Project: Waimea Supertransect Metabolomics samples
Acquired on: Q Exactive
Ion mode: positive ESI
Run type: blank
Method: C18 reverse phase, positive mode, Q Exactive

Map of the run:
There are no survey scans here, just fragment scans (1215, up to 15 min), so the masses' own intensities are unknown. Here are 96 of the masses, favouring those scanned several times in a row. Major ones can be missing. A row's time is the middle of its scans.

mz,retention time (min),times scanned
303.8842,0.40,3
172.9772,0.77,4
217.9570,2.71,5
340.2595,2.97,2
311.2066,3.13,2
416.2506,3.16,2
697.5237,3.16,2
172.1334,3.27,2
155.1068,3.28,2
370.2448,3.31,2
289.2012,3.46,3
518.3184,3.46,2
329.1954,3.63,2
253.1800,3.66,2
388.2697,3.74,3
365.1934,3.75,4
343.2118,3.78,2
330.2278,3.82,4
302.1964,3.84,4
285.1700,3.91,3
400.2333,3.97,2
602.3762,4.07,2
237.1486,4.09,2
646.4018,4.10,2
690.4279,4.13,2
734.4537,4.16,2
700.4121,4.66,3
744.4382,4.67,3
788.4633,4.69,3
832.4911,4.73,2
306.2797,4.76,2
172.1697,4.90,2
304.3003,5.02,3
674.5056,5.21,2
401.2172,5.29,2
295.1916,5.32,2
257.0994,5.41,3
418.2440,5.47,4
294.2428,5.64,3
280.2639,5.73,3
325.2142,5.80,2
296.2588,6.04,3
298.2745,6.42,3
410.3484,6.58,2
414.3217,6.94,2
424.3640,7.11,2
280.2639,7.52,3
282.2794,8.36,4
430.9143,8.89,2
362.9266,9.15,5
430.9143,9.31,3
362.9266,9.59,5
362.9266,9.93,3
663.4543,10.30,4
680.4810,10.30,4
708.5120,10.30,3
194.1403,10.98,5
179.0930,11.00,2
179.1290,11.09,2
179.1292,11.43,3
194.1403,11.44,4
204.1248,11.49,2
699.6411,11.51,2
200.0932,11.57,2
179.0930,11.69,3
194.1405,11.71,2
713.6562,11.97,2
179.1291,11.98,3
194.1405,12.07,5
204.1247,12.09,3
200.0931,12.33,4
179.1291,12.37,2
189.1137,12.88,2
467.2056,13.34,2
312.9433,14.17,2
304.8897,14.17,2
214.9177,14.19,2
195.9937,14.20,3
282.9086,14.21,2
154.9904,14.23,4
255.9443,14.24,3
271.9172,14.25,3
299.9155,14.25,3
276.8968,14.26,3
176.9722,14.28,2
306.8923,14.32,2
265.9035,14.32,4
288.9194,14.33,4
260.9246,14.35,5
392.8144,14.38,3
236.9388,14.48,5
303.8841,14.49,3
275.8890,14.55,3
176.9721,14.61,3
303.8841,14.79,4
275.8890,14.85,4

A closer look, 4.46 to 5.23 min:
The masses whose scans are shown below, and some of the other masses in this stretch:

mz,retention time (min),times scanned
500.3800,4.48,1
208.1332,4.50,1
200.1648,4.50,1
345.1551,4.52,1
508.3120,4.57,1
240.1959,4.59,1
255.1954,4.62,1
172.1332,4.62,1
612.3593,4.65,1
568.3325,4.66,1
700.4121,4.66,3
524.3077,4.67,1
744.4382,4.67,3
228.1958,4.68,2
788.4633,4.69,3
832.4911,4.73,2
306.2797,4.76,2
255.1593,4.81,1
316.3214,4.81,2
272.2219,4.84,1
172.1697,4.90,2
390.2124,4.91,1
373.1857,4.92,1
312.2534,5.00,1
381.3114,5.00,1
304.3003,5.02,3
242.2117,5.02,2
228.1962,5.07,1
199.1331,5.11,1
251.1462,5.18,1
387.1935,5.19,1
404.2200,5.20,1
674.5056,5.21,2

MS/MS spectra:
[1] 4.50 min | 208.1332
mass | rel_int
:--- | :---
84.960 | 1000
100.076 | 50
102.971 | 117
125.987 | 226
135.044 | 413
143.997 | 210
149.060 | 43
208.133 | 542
The ion is C12H18NO2+. Much of the strong signal is not assigned to this ion.

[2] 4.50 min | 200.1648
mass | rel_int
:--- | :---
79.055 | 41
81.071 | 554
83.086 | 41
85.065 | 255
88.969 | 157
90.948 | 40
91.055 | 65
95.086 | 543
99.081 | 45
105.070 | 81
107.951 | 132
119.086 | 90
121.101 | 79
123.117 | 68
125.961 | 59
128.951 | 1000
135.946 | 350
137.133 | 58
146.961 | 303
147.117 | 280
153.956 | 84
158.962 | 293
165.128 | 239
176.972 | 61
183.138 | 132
The ion is C11H22NO2+. Much of the strong signal is not assigned to this ion.

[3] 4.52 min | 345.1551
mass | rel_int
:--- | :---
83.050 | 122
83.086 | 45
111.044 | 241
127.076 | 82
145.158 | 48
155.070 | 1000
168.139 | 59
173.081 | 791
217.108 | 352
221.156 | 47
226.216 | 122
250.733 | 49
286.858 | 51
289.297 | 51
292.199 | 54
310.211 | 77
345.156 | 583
Tentative composition C16H25O8+. Confidence 0.67.
Fragment ions: m/z 345.156 C16H25O8+ precursor; m/z 217.108 C10H17O5+; m/z 173.081 C8H13O4+; m/z 155.070 C8H11O3+; m/z 127.076 C7H11O2+; m/z 111.044 C6H7O2+; m/z 83.086 C6H11+; m/z 83.050 C5H7O+

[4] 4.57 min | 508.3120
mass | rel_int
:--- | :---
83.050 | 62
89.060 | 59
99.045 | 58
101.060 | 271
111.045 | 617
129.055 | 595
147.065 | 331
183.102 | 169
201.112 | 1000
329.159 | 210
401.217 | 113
[M+NH4]+ of C24H42O10, probably O=C(CCCCC(=O)OCCCCOC(=O)CCCCC(=O)OCCCCO)OCCCCO. Confidence 0.78.
Fragment ions: m/z 201.112 C10H17O4+ (*C(=O)CCCCC(=O)OCCCCO); m/z 183.102 C10H15O3+; m/z 147.065 C6H11O4+; m/z 129.055 C6H9O3+; m/z 111.045 C6H7O2+; m/z 101.060 C5H9O2+; m/z 99.045 C5H7O2+; m/z 89.060 C4H9O2+ (*OCCCCO); m/z 83.050 C5H7O+
Possible structures for C24H42O10 [M+NH4]+ (probability): O=C(CCCCC(=O)OCCCCOC(=O)CCCCC(=O)OCCCCO)OCCCCO: 78%; not listed: 22%

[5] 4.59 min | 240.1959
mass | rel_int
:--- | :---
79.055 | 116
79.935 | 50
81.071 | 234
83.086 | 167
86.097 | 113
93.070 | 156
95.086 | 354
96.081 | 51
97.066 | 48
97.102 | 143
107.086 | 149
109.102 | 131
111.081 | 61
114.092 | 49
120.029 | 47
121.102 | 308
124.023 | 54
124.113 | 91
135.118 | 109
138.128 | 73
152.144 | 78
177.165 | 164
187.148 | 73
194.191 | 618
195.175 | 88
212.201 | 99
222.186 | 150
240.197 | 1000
The ion is C14H26NO2+. Confidence 1.00.
Fragment ions: m/z 240.197 C14H26NO2+ precursor; m/z 222.186 C14H24NO+ (loss of H2O); m/z 212.201 C13H26NO+ (loss of CO); m/z 195.175 C13H23O+ (loss of CH3NO); m/z 194.191 C13H24N+ (loss of CH2O2); m/z 187.148 C14H19+ (loss of 2 H2O + NH3); m/z 177.165 C13H21+ (loss of CH5NO2); m/z 152.144 C10H18N+ (loss of C4H8O2); m/z 138.128 C9H16N+; m/z 135.118 C10H15+; m/z 124.113 C8H14N+; m/z 121.102 C9H13+; m/z 114.092 C6H12NO+; m/z 111.081 C7H11O+; m/z 109.102 C8H13+; m/z 107.086 C8H11+; m/z 97.102 C7H13+; m/z 97.066 C6H9O+; m/z 96.081 C6H10N+; m/z 95.086 C7H11+; m/z 93.070 C7H9+; m/z 86.097 C5H12N+; m/z 83.086 C6H11+; m/z 81.071 C6H9+; m/z 79.055 C6H7+
Possible structures (probability): 14-amino-14-oxotetradecanoic acid, NC(=O)CCCCCCCCCCCCC(=O)O as [M+H-H2O]+ (in silico): 11%; azacyclopentadecane-2,15-dione, O=C1CCCCCCCCCCCCC(=O)N1 as [M+H]+: 9%; 13-cyanotridecanoic acid, N#CCCCCCCCCCCCCC(=O)O as [M+H]+: 5%; not listed: 75%

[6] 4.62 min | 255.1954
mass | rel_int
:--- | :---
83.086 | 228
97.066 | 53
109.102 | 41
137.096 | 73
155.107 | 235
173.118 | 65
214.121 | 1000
The ion is C15H27O3+. Much of the strong signal is not assigned to this ion.

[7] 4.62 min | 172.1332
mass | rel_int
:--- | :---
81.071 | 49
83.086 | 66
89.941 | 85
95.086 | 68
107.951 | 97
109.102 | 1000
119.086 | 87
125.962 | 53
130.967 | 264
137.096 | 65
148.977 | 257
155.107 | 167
C9H18NO2+; most likely C9H14O2 as [M+NH4]+. No structure assigned. Confidence 0.80.
Fragment ions: m/z 155.107 C9H15O2+ (loss of NH3); m/z 137.096 C9H13O+ (loss of H2O + NH3); m/z 119.086 C9H11+ (loss of 2 H2O + NH3); m/z 109.102 C8H13+ (loss of CH5NO2); m/z 95.086 C7H11+ (loss of C2H7NO2); m/z 83.086 C6H11+ (loss of C3H7NO2); m/z 81.071 C6H9+ (loss of C3H9NO2)

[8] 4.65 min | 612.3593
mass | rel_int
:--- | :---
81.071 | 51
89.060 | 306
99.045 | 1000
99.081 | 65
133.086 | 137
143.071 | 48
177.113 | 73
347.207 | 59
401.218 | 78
C28H54NO13+; most likely C28H50O13 as [M+NH4]+. No structure assigned. Confidence 0.98. Likely class: Carboxylic acids and derivatives.
Fragment ions: m/z 347.207 C17H31O7+; m/z 177.113 C8H17O4+; m/z 143.071 C7H11O3+; m/z 133.086 C6H13O3+; m/z 99.081 C6H11O+; m/z 99.045 C5H7O2+; m/z 89.060 C4H9O2+; m/z 81.071 C6H9+

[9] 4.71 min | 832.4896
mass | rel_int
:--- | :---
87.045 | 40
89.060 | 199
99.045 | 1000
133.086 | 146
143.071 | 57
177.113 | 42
C38H74NO18+; most likely C38H70O18 as [M+NH4]+. No structure assigned. Confidence 0.74.
Fragment ions: m/z 177.113 C8H17O4+; m/z 143.071 C7H11O3+; m/z 133.086 C6H13O3+; m/z 99.045 C5H7O2+; m/z 89.060 C4H9O2+; m/z 87.045 C4H7O2+

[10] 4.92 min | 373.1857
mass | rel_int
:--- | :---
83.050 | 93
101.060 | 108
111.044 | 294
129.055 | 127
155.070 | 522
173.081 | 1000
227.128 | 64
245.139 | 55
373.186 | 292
C18H29O8+; most likely C18H28O8 as [M+H]+. No structure assigned. Confidence 0.87.
Fragment ions: m/z 373.186 C18H29O8+ precursor; m/z 245.139 C12H21O5+; m/z 227.128 C12H19O4+; m/z 173.081 C8H13O4+; m/z 155.070 C8H11O3+; m/z 129.055 C6H9O3+; m/z 111.044 C6H7O2+; m/z 101.060 C5H9O2+; m/z 83.050 C5H7O+
Possible structures for C18H28O8 [M+H]+ (probability): O=C1CCCCC(=O)OCCOC(=O)CCCCC(=O)OCCCCO1 (in silico): 12%; O=C1CCCCC(=O)OCCCCOC(=O)CCC(=O)OCCCCO1 (in silico): 3%; not listed: 85%

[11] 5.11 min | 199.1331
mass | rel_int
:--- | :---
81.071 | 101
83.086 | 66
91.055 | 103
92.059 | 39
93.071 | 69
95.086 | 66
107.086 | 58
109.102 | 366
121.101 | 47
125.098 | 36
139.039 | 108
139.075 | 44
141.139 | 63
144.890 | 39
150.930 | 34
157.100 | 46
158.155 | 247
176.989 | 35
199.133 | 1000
Tentative composition C11H19O3+. Confidence 0.81.
Fragment ions: m/z 199.133 C11H19O3+ precursor; m/z 139.075 C8H11O2+ (loss of C3H8O); m/z 121.101 C9H13+ (loss of C2H6O3); m/z 109.102 C8H13+ (loss of C3H6O3); m/z 107.086 C8H11+ (loss of C3H8O3); m/z 95.086 C7H11+; m/z 93.071 C7H9+; m/z 91.055 C7H7+; m/z 83.086 C6H11+; m/z 81.071 C6H9+

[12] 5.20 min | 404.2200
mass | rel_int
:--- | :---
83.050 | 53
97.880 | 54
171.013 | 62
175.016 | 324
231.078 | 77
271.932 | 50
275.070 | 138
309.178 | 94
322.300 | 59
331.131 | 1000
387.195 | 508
Likely metal adduct ion. Confidence 0.57.

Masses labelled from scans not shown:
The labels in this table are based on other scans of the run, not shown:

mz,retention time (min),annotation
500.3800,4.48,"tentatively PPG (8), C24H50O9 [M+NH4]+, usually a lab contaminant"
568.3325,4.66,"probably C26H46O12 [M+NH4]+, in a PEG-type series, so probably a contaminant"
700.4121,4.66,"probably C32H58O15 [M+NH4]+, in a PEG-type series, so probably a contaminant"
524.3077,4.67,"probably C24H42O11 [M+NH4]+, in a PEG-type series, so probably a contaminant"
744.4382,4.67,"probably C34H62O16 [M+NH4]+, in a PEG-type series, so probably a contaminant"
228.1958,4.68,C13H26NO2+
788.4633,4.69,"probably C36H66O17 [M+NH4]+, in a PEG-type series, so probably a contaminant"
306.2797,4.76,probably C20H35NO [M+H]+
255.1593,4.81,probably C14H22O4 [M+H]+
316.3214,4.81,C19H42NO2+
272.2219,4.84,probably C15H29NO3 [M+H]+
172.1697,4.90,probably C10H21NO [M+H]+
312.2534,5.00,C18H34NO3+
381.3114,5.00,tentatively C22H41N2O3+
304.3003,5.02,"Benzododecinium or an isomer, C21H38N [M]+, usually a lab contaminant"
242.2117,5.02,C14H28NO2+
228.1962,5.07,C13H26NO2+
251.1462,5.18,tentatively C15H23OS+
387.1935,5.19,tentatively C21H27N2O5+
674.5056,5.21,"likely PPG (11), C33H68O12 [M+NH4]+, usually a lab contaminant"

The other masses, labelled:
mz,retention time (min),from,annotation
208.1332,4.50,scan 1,probably C12H18NO2+ (the spectrum may be mixed)
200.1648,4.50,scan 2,probably C11H22NO2+ (the spectrum may be mixed)
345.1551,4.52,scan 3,tentatively C16H25O8+
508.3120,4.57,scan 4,"likely O=C(CCCCC(=O)OCCCCOC(=O)CCCCC(=O)OCCCCO)OCCCCO, C24H42O10 [M+NH4]+, usually a lab contaminant"
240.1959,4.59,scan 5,C14H26NO2+
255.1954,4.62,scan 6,probably C15H27O3+ (the spectrum may be mixed)
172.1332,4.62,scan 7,probably C9H14O2 [M+NH4]+
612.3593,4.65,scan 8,"probably C28H50O13 [M+NH4]+, in a PEG-type series, so probably a contaminant"
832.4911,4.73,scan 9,"probably C38H70O18 [M+NH4]+, in a PEG-type series, so probably a contaminant"
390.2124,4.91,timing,probably [M+NH4]+ of the molecule that gives 373.1857 (C18H28O8)
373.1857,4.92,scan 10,probably C18H28O8 [M+H]+
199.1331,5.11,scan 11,tentatively C11H19O3+
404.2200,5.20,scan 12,probably a metal adduct ion

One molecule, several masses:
- At 4.92 min, 2 masses probably come from one molecule, C18H28O8: 373.1857 [M+H]+ and 390.2124 [M+NH4]+.